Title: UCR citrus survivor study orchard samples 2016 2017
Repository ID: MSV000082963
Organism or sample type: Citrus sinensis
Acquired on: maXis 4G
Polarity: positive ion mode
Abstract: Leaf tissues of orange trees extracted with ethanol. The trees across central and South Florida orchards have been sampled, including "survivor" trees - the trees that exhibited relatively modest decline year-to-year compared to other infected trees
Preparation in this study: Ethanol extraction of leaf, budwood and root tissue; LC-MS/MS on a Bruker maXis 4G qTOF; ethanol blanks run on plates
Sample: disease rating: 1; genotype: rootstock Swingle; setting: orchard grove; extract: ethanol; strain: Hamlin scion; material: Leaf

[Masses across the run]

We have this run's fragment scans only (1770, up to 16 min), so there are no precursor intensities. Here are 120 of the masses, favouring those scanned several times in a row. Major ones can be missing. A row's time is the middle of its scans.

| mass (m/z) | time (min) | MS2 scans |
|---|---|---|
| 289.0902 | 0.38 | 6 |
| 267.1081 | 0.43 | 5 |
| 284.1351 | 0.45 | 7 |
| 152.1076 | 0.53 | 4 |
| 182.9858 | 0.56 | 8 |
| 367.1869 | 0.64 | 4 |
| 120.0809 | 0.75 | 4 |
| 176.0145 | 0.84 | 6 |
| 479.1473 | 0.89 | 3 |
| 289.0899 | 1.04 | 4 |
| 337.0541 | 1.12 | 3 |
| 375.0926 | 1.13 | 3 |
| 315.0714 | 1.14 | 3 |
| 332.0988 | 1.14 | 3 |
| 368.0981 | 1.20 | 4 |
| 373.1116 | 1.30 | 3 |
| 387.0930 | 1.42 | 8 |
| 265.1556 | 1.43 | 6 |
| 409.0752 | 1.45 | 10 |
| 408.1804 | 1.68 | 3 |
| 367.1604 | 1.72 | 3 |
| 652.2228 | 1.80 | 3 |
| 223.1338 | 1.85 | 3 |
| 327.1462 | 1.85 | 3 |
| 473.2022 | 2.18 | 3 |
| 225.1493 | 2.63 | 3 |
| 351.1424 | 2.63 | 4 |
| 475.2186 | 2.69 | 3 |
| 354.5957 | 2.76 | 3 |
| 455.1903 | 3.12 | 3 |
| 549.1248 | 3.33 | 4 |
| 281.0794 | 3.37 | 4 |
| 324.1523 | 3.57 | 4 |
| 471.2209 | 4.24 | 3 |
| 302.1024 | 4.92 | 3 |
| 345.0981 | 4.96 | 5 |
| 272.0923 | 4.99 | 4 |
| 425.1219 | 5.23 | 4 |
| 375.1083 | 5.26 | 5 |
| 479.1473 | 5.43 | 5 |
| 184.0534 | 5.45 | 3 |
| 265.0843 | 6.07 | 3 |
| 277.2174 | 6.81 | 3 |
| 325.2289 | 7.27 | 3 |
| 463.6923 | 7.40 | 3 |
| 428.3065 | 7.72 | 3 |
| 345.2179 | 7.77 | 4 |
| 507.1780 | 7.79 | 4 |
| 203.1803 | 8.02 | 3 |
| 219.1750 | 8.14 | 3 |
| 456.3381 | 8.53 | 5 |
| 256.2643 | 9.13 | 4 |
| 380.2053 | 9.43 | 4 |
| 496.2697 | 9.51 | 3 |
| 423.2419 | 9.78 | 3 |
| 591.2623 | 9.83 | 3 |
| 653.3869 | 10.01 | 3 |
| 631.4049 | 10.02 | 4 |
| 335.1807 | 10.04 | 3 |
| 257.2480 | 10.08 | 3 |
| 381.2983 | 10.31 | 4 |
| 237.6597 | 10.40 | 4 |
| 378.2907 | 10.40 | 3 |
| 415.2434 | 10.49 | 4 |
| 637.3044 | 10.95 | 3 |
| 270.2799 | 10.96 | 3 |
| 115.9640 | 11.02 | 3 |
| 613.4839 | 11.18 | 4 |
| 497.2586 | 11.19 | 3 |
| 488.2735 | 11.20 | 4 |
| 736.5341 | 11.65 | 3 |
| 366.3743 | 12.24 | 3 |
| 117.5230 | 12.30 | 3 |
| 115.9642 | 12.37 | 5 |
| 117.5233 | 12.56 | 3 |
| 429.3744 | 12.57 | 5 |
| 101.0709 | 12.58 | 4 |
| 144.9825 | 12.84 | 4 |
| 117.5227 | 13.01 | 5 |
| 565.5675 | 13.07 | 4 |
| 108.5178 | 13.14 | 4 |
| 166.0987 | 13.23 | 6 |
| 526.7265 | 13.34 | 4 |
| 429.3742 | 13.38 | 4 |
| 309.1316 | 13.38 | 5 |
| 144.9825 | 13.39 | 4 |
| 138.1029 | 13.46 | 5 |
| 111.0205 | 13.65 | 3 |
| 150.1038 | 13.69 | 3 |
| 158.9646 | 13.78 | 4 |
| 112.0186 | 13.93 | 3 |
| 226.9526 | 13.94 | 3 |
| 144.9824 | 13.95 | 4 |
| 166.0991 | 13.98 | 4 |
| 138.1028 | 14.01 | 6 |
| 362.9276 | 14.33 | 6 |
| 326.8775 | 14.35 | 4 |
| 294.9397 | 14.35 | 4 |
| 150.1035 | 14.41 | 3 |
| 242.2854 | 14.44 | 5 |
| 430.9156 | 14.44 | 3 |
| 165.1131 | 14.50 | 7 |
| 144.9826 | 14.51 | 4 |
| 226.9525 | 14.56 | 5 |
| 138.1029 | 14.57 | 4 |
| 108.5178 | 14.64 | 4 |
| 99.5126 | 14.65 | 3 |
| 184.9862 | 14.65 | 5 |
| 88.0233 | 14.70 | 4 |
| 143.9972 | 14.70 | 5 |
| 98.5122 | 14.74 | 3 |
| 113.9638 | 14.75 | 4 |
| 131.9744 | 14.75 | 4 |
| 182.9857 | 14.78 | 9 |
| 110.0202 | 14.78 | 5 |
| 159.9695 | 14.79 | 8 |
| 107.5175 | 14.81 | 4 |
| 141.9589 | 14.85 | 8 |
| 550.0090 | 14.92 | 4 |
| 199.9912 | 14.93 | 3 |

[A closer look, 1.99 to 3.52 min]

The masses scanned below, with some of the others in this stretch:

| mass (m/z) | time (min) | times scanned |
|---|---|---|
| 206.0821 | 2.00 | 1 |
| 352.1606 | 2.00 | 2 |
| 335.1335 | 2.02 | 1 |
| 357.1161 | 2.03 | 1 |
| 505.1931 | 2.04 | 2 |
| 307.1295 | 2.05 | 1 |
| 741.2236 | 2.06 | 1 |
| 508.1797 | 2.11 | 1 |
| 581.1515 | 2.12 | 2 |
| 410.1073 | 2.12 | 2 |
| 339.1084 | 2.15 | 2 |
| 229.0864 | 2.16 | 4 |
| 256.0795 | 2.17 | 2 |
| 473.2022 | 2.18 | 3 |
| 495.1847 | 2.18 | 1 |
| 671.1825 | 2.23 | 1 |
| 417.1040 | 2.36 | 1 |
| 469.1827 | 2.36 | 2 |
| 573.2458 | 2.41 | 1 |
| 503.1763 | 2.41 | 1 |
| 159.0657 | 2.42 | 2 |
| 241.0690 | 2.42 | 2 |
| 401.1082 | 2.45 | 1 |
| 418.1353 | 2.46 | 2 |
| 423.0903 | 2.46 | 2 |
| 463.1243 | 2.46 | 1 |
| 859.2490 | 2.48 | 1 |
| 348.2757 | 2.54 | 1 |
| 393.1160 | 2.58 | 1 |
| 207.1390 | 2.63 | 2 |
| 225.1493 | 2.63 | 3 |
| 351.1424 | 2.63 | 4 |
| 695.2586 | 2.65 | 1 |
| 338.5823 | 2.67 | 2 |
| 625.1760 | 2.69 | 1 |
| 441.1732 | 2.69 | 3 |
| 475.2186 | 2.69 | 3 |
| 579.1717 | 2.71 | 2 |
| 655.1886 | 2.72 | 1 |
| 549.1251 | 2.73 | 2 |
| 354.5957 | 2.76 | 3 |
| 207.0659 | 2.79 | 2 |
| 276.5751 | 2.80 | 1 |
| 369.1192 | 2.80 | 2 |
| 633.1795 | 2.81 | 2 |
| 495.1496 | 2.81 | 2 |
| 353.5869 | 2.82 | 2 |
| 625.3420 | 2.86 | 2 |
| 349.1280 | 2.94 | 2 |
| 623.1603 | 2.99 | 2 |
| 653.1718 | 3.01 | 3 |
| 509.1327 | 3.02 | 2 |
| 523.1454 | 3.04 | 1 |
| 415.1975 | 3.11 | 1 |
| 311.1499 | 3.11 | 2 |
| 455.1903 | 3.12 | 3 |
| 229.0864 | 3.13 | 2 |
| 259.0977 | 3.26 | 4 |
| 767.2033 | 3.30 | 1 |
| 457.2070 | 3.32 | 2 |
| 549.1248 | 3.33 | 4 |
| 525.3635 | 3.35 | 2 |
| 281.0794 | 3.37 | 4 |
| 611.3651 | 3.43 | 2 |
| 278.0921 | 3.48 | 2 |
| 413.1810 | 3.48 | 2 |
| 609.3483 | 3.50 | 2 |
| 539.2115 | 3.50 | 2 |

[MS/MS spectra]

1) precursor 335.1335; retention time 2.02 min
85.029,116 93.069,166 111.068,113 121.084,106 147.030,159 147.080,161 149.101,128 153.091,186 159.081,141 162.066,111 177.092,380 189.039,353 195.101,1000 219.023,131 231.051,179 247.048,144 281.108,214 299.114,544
Composition C14H23O9+; not identified further. This ion alone may not settle the call.
Peak formulas, by exact mass:
85.029 C4H5O2+
93.069 C7H9+
147.030 C5H7O5+
147.080 C10H11O+
153.091 C9H13O2+
159.081 C11H11O+
177.092 C11H13O2+
189.039 C7H9O6+
195.101 C11H15O3+
231.051 C9H11O7+
299.114 C14H19O7+ (loss of 2 H2O)

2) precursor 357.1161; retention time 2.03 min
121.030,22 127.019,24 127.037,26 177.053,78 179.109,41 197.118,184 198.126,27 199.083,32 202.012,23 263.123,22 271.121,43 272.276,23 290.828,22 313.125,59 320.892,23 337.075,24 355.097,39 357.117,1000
Ion C14H22NaO9+, likely [M+Na]+ of C14H22O9; structure open. This ion alone may not settle the call.
Peak formulas, by exact mass:
127.037 C4H8NaO3+
197.118 C11H17O3+
313.125 C13H22NaO7+ (loss of CO2)
357.117 C14H22NaO9+ (precursor)

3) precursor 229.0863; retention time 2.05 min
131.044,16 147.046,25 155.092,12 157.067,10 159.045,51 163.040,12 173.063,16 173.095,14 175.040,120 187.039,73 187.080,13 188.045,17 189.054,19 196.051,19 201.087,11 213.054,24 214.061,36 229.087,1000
Composition C14H13O3+; not identified further.
Peak formulas, by exact mass:
159.045 C10H7O2+ (loss of C4H6O)
163.040 C9H7O3+ (loss of C5H6)
173.095 C12H13O+ (loss of C2O2)
175.040 C10H7O3+ (loss of C4H6)
187.039 C11H7O3+ (loss of C3H6)
189.054 C11H9O3+ (loss of C3H4)
213.054 C13H9O3+ (loss of CH4)
229.087 C14H13O3+ (precursor)

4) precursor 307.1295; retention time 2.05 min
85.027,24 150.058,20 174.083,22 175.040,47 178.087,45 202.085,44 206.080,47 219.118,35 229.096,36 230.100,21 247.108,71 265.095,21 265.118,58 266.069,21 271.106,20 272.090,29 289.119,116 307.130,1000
Best ion formula, uncertain: C15H19N2O5+. A better scan would help confirm this.
Peak formulas, by exact mass:
85.027 C4H5O2+
175.040 C10H7O3+
178.087 C10H12NO2+
202.085 C12H12NO2+
206.080 C11H12NO3+
229.096 C13H13N2O2+ (loss of C2H6O3)
230.100 C10H16NO5+ (loss of C5H3N)
247.108 C13H15N2O3+ (loss of C2H4O2)
265.118 C13H17N2O4+ (loss of C2H2O)
271.106 C15H15N2O3+ (loss of 2 H2O)
272.090 C15H14NO4+ (loss of H2O + NH3)
289.119 C15H17N2O4+ (loss of H2O)
307.130 C15H19N2O5+ (precursor)

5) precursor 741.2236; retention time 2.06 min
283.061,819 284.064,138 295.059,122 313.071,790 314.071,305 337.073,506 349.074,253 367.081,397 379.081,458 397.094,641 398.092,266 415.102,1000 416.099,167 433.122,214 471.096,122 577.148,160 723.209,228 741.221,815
Ion C33H41O19+, likely [M+H]+ of C33H40O19; structure open. Likely class: Flavonoids.
Peak formulas, by exact mass:
283.061 C16H11O5+
295.059 C17H11O5+
313.071 C17H13O6+
337.073 C12H17O11+
349.074 C13H17O11+
367.081 C20H15O7+
379.081 C21H15O7+
415.102 C21H19O9+
471.096 C16H23O16+
723.209 C33H39O18+ (loss of H2O)
741.221 C33H41O19+ (precursor)

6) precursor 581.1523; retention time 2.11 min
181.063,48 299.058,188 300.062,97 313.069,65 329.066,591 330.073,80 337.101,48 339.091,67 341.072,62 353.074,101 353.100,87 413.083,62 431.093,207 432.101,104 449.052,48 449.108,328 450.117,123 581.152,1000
Composition C26H29O15+; not identified further.
Peak formulas, by exact mass:
181.063 C13H9O+
299.058 C9H15O11+
313.069 C17H13O6+
329.066 C17H13O7+
339.091 C12H19O11+
341.072 C11H17O12+
353.074 C12H17O12+
353.100 C20H17O6+
413.083 C21H17O9+
449.108 C21H21O11+
581.152 C26H29O15+ (precursor)

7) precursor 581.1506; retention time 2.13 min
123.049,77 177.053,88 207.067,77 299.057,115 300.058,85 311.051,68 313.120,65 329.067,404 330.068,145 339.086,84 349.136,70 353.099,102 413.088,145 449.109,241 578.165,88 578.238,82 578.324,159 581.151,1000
Composition C26H29O15+; not identified further.
Peak formulas, by exact mass:
207.067 C11H11O4+
299.057 C16H11O6+
313.120 C22H17O2+
329.067 C17H13O7+
339.086 C19H15O6+
353.099 C20H17O6+
413.088 C21H17O9+
449.109 C21H21O11+
581.151 C26H29O15+ (precursor)

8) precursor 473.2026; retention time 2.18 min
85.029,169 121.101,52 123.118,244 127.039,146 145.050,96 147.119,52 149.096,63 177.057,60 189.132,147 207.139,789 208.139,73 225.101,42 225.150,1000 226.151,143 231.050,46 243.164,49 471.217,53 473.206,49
Ion C22H33O11+, likely [M+H]+ of C22H32O11; structure open.
Peak formulas, by exact mass:
85.029 C4H5O2+
121.101 C9H13+
123.118 C9H15+
127.039 C6H7O3+
145.050 C6H9O4+
149.096 C10H13O+
207.139 C13H19O2+
225.150 C13H21O3+
231.050 C9H11O7+
473.206 C22H33O11+ (precursor)

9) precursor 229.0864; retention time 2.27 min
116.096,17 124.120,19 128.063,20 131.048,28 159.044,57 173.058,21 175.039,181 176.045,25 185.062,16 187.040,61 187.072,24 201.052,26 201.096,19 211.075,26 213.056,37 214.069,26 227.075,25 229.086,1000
Composition C14H13O3+; not identified further.
Peak formulas, by exact mass:
131.048 C9H7O+ (loss of C5H6O2)
159.044 C10H7O2+ (loss of C4H6O)
175.039 C10H7O3+ (loss of C4H6)
211.075 C14H11O2+ (loss of H2O)
229.086 C14H13O3+ (precursor)

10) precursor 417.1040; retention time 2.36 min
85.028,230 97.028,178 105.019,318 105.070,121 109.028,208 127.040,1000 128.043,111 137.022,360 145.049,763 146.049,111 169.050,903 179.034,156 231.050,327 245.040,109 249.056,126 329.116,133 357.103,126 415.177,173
Ion C17H21O12+, likely [M+H]+ of C17H20O12; structure open.
Peak formulas, by exact mass:
85.028 C4H5O2+
97.028 C5H5O2+
105.019 C3H5O4+
105.070 C8H9+
109.028 C6H5O2+
127.040 C6H7O3+
137.022 C7H5O3+
145.049 C6H9O4+
169.050 C8H9O4+
179.034 C9H7O4+
231.050 C9H11O7+
249.056 C16H9O3+

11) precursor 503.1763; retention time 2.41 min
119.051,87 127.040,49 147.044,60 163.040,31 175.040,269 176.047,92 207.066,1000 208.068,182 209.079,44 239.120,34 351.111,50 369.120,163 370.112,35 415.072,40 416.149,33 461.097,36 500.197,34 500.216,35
Ion C22H31O13+, likely [M+H]+ of C22H30O13; structure open.
Peak formulas, by exact mass:
127.040 C6H7O3+
147.044 C9H7O2+
175.040 C10H7O3+
207.066 C11H11O4+
209.079 C11H13O4+
351.111 C10H23O13+
369.120 C17H21O9+

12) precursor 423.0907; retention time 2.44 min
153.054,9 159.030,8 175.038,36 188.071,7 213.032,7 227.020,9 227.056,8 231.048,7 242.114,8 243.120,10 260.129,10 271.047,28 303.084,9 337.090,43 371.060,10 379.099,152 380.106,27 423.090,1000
Ion C17H20NaO11+, likely [M+Na]+ of C17H20O11; structure open. Likely class: Organooxygen compounds.
Chance of each structure for C17H20O11 [M+Na]+:
COC(=O)c1ccccc1OC1OC(COC(=O)CC(=O)O)C(O)C(O)C1O (in silico), p=0.21
something else, p=0.79
Peak formulas, by exact mass:
153.054 C8H9O3+
159.030 C6H7O5+
175.038 C10H7O3+
227.020 C9H7O7+
227.056 C10H11O6+
271.047 C11H11O8+
379.099 C16H20NaO9+ (loss of CO2)
423.090 C17H20NaO11+ (precursor)

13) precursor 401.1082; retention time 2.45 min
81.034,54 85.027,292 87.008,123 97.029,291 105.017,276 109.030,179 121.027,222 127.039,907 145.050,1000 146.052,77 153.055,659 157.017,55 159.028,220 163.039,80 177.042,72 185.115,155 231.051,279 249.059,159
Elutes with scan 12, and the two masses fit one molecule, C17H20O11, as [M+Na]+ there and [M+H]+ here. That would make the ion C17H21O11+.
Chance of each structure for C17H20O11 [M+H]+:
COC(=O)c1ccccc1OC1OC(COC(=O)CC(=O)O)C(O)C(O)C1O (in silico), p=0.18
something else, p=0.82
Peak formulas, by exact mass:
81.034 C5H5O+
85.027 C4H5O2+
87.008 C3H3O3+
97.029 C5H5O2+
121.027 C7H5O2+
127.039 C6H7O3+
145.050 C6H9O4+
153.055 C8H9O3+
159.028 C6H7O5+
163.039 C9H7O3+
231.051 C9H11O7+
249.059 C9H13O8+

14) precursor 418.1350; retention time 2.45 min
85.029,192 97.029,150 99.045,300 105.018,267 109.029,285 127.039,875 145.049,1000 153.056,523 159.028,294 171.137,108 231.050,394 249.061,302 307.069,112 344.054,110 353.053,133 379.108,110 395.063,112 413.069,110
Elutes with scan 12, and the two masses fit one molecule, C17H20O11, as [M+Na]+ there and [M+NH4]+ here. The ion is then C17H24NO11+.
Chance of each structure for C17H20O11 [M+NH4]+:
COC(=O)c1ccccc1OC1OC(COC(=O)CC(=O)O)C(O)C(O)C1O (in silico), p=0.11
something else, p=0.89
Peak formulas, by exact mass:
85.029 C4H5O2+
97.029 C5H5O2+
99.045 C5H7O2+
105.018 C3H5O4+
109.029 C6H5O2+
127.039 C6H7O3+
145.049 C6H9O4+
153.056 C8H9O3+
159.028 C6H7O5+
171.137 C10H19O2+
231.050 C9H11O7+
249.061 C9H13O8+

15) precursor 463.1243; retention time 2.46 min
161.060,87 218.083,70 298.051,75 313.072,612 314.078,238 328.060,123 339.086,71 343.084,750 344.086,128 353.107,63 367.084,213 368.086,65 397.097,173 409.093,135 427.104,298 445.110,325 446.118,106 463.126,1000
Composition C22H23O11+; not identified further. Likely class: Flavonoids.
Peak formulas, by exact mass:
161.060 C10H9O2+
313.072 C17H13O6+
339.086 C19H15O6+
343.084 C18H15O7+
409.093 C22H17O8+ (loss of 3 H2O)
427.104 C22H19O9+ (loss of 2 H2O)
445.110 C22H21O10+ (loss of H2O)
463.126 C22H23O11+ (precursor)

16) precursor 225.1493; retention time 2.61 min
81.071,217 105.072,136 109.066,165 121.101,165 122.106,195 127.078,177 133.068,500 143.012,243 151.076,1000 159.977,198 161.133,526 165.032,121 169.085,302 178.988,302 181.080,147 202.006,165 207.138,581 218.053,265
Composition C13H21O3+; not identified further.
Chance of each structure for C13H20O3 [M+H]+:
CCC(=O)C(C)C1=C(C)C(=O)C(C)C(C)O1, p=0.13
CC(C)C1OCC2CC1C(C(=O)O)=CC2C (in silico), p=0.03
something else, p=0.84
Peak formulas, by exact mass:
81.071 C6H9+
109.066 C7H9O+
121.101 C9H13+
151.076 C9H11O2+ (loss of C4H10O)
161.133 C12H17+ (loss of CH2O2 + H2O)
169.085 C9H13O3+ (loss of C4H8)
207.138 C13H19O2+ (loss of H2O)

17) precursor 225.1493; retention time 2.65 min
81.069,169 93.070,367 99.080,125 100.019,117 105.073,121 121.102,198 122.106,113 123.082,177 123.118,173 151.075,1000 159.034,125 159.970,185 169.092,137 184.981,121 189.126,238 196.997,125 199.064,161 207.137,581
Composition C13H21O3+; not identified further.
Peak formulas, by exact mass:
81.069 C6H9+
93.070 C7H9+
99.080 C6H11O+
121.102 C9H13+
151.075 C9H11O2+ (loss of C4H10O)
189.126 C13H17O+ (loss of 2 H2O)
207.137 C13H19O2+ (loss of H2O)

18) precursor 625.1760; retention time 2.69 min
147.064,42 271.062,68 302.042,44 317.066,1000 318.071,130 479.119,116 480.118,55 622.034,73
Level 2: isorhamnetin-3-O-rutinoside | C28H32O16 | [M+H]+ | COc1cc(-c2oc3cc(O)cc(O)c3c(=O)c2OC2OC(COC3OC(C)C(O)C(O)C3O)C(O)C(O)C2O)ccc1O Could also be Isorhamnetin 3-O-neohesperidoside (COc1cc(-c2oc3cc(O)cc(O)c3c(=O)c2OC2OC(CO)C(O)C(O)C2OC2OC(C)C(O)C(O)C2O)ccc1O).
Peak formulas, by exact mass:
147.064 C6H11O4+
317.066 C16H13O7+
479.119 C22H23O12+

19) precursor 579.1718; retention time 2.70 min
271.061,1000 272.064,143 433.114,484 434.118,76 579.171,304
Composition C27H31O14+; not identified further.
Peak formulas, by exact mass:
271.061 C15H11O5+
433.114 C21H21O10+
579.171 C27H31O14+ (precursor)

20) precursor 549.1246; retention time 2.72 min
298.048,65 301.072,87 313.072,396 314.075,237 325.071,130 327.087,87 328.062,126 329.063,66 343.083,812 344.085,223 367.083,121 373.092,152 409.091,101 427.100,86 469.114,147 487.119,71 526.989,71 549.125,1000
Ion C25H25O14+, likely [M+H]+ of C25H24O14; structure open.
Peak formulas, by exact mass:
301.072 C16H13O6+
313.072 C17H13O6+
325.071 C18H13O6+
327.087 C18H15O6+
329.063 C17H13O7+
343.083 C18H15O7+
373.092 C19H17O8+
409.091 C22H17O8+
427.100 C22H19O9+
469.114 C24H21O10+ (loss of CH4O4)
487.119 C24H23O11+ (loss of CH2O3)
549.125 C25H25O14+ (precursor)

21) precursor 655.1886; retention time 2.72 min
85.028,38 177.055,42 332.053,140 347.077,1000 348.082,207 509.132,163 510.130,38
Composition C29H35O17+; not identified further. Likely class: Flavonoids.
Peak formulas, by exact mass:
177.055 C10H9O3+
347.077 C17H15O8+
509.132 C23H25O13+

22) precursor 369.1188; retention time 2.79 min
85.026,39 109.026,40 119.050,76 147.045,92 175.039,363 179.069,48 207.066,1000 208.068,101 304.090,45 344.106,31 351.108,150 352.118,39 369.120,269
Composition C17H21O9+; not identified further. Likely class: Cinnamic acids and derivatives.
Peak formulas, by exact mass:
119.050 C8H7O+
147.045 C9H7O2+
175.039 C10H7O3+
179.069 C10H11O3+
207.066 C11H11O4+
351.108 C17H19O8+ (loss of H2O)
369.120 C17H21O9+ (precursor)

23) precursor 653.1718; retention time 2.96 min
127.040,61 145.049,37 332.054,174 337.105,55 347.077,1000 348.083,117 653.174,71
Composition C29H33O17+; not identified further.
Peak formulas, by exact mass:
127.040 C6H7O3+
337.105 C20H17O5+
347.077 C17H15O8+
653.174 C29H33O17+ (precursor)

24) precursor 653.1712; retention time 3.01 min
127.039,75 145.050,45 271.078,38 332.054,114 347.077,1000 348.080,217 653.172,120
Composition C29H33O17+; not identified further.
Peak formulas, by exact mass:
127.039 C6H7O3+
145.050 C6H9O4+
347.077 C17H15O8+
653.172 C29H33O17+ (precursor)

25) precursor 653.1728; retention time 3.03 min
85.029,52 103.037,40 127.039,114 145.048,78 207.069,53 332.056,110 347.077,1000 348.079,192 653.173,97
Composition C29H33O17+; not identified further.
Peak formulas, by exact mass:
85.029 C4H5O2+
127.039 C6H7O3+
145.048 C6H9O4+
347.077 C17H15O8+
653.173 C29H33O17+ (precursor)

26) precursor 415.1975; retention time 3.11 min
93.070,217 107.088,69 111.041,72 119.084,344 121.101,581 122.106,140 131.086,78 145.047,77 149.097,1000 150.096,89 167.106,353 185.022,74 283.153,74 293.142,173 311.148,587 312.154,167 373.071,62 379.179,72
Composition C20H31O9+; not identified further.
Peak formulas, by exact mass:
93.070 C7H9+
119.084 C9H11+
121.101 C9H13+
131.086 C10H11+
149.097 C10H13O+
167.106 C10H15O2+
283.153 C15H23O5+
311.148 C16H23O6+

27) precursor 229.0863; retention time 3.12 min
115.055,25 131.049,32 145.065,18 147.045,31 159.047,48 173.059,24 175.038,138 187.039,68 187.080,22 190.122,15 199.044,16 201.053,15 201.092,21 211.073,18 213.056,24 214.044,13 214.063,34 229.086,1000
Ion C14H13O3+, likely [M+H]+ of C14H12O3; structure open.
Chance of each structure for C14H12O3 [M+H]+:
Seselin, CC1(C)C=Cc2c(ccc3ccc(=O)oc23)O1, p=0.19
Xanthyletin, CC1(C)C=Cc2cc3ccc(=O)oc3cc2O1, p=0.11
something else, p=0.70
Peak formulas, by exact mass:
115.055 C9H7+
131.049 C9H7O+ (loss of C5H6O2)
145.065 C10H9O+ (loss of C4H4O2)
147.045 C9H7O2+ (loss of C5H6O)
173.059 C11H9O2+ (loss of C3H4O)
175.038 C10H7O3+ (loss of C4H6)
187.039 C11H7O3+ (loss of C3H6)
201.053 C12H9O3+ (loss of C2H4)
201.092 C13H13O2+ (loss of CO)
213.056 C13H9O3+ (loss of CH4)
229.086 C14H13O3+ (precursor)

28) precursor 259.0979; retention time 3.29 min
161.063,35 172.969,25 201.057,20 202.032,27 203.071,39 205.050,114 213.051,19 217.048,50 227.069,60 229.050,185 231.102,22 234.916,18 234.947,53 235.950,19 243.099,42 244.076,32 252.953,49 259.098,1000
Composition C15H15O4+; not identified further.
Chance of each structure for C15H14O4 [M+H]+:
Xanthoxyletin, COc1c2c(cc3oc(=O)ccc13)OC(C)(C)C=C2, p=0.05
4-methoxy-8,8-dimethylpyrano[2,3-f]chromen-2-one, COc1cc(=O)oc2c3c(ccc12)OC(C)(C)C=C3, p=0.04
5-Methoxyseselin, COc1cc2c(c3oc(=O)ccc13)C=CC(C)(C)O2, p=0.03
something else, p=0.88
Peak formulas, by exact mass:
203.071 C12H11O3+ (loss of C3H4O)
205.050 C11H9O4+ (loss of C4H6)
217.048 C12H9O4+ (loss of C3H6)
227.069 C14H11O3+ (loss of CH4O)
229.050 C13H9O4+ (loss of C2H6)
231.102 C14H15O3+ (loss of CO)
259.098 C15H15O4+ (precursor)

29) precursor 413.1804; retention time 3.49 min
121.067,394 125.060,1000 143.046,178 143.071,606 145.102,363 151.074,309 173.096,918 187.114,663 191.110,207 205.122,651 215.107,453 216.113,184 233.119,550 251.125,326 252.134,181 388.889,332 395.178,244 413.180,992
Composition C20H29O9+; not identified further.
Peak formulas, by exact mass:
125.060 C7H9O2+
143.071 C7H11O3+
145.102 C11H13+
151.074 C9H11O2+
173.096 C12H13O+
205.122 C13H17O2+
215.107 C14H15O2+
413.180 C20H29O9+ (precursor)

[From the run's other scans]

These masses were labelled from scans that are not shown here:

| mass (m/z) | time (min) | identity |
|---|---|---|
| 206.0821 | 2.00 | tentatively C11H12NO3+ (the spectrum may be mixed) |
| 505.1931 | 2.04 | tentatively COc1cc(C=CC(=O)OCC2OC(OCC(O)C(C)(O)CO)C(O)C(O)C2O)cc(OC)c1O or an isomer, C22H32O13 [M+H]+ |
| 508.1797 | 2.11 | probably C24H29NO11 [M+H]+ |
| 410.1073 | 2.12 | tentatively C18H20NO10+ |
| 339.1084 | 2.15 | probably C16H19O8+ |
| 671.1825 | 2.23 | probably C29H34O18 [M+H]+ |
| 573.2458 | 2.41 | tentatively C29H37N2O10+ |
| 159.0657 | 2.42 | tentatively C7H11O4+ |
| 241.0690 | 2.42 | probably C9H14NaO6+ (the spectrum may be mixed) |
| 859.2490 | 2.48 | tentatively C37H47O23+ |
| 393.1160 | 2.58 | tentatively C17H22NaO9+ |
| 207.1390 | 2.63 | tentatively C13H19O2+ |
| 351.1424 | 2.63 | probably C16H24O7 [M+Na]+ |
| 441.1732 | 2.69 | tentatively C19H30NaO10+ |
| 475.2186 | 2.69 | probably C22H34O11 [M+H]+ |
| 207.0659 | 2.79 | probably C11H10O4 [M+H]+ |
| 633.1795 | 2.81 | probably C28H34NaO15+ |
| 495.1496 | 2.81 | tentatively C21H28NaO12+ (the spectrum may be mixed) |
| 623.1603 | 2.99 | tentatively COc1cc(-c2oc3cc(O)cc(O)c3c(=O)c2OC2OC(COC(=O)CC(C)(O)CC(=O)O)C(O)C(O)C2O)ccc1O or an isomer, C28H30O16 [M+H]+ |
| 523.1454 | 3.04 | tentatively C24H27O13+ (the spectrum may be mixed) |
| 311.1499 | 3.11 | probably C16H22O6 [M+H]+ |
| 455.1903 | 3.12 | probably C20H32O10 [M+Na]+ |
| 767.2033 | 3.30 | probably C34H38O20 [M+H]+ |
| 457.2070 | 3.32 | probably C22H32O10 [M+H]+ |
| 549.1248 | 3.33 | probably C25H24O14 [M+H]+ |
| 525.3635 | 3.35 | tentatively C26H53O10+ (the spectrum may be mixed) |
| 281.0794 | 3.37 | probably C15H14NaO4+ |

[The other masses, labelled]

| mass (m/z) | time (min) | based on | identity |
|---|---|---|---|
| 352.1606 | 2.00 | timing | probably [M+NH4]+ of the molecule that gives 357.1161 (C14H22O9) |
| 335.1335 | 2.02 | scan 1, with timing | probably [M+H]+ of the molecule that gives 357.1161 (C14H22O9) |
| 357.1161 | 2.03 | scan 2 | probably C14H22O9 [M+Na]+ |
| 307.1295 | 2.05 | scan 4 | tentatively C15H19N2O5+ |
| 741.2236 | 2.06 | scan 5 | probably C33H40O19 [M+H]+ |
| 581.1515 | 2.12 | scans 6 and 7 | C26H29O15+ |
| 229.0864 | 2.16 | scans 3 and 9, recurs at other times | C14H13O3+ (perhaps background, or a peak's tail) |
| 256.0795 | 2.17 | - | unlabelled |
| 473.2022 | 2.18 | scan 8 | probably C22H32O11 [M+H]+ |
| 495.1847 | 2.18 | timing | probably [M+Na]+ of the molecule that gives 473.2022 (C22H32O11) |
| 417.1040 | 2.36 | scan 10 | probably C17H20O12 [M+H]+ |
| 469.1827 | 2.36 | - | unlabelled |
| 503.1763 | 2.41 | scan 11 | probably C22H30O13 [M+H]+ |
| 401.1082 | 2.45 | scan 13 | probably C17H20O11 [M+H]+ |
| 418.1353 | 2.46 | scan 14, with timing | probably [M+NH4]+ of the molecule that gives 401.1082 (C17H20O11) |
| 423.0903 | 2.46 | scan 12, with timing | probably [M+Na]+ of the molecule that gives 401.1082 (C17H20O11) |
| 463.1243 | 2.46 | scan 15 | C22H23O11+ |
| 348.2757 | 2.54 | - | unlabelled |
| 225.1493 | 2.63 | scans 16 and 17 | C13H21O3+ |
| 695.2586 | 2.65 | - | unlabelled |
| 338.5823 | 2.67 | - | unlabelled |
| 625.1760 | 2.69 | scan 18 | putatively isorhamnetin-3-O-rutinoside or an isomer, C28H32O16 [M+H]+ |
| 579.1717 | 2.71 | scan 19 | C27H31O14+ |
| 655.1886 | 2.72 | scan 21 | C29H35O17+ |
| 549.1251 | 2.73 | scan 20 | probably C25H24O14 [M+H]+ |
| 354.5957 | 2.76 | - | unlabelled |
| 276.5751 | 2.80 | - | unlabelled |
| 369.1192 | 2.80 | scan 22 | C17H21O9+ |
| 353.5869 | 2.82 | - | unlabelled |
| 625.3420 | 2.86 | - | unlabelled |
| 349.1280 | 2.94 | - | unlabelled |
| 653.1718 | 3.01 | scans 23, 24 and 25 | C29H33O17+ |
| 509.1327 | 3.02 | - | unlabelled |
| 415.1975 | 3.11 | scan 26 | C20H31O9+ |
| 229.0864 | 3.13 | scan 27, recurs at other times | probably C14H12O3 [M+H]+ (perhaps background, or a peak's tail) |
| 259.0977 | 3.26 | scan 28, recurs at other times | C15H15O4+ (perhaps background, or a peak's tail) |
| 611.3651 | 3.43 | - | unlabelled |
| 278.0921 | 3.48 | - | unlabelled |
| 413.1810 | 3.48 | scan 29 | C20H29O9+ |
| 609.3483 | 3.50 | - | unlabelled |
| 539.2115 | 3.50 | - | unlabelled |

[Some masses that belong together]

- At 2.03 min, 3 masses probably come from one molecule, C14H22O9: 357.1161 [M+Na]+, 335.1335 [M+H]+ and 352.1606 [M+NH4]+.
- At 2.18 min, 2 masses probably come from one molecule, C22H32O11: 473.2022 [M+H]+ and 495.1847 [M+Na]+.
- At 2.45 min, 3 masses probably come from one molecule, C17H20O11: 401.1082 [M+H]+, 423.0903 [M+Na]+ and 418.1353 [M+NH4]+.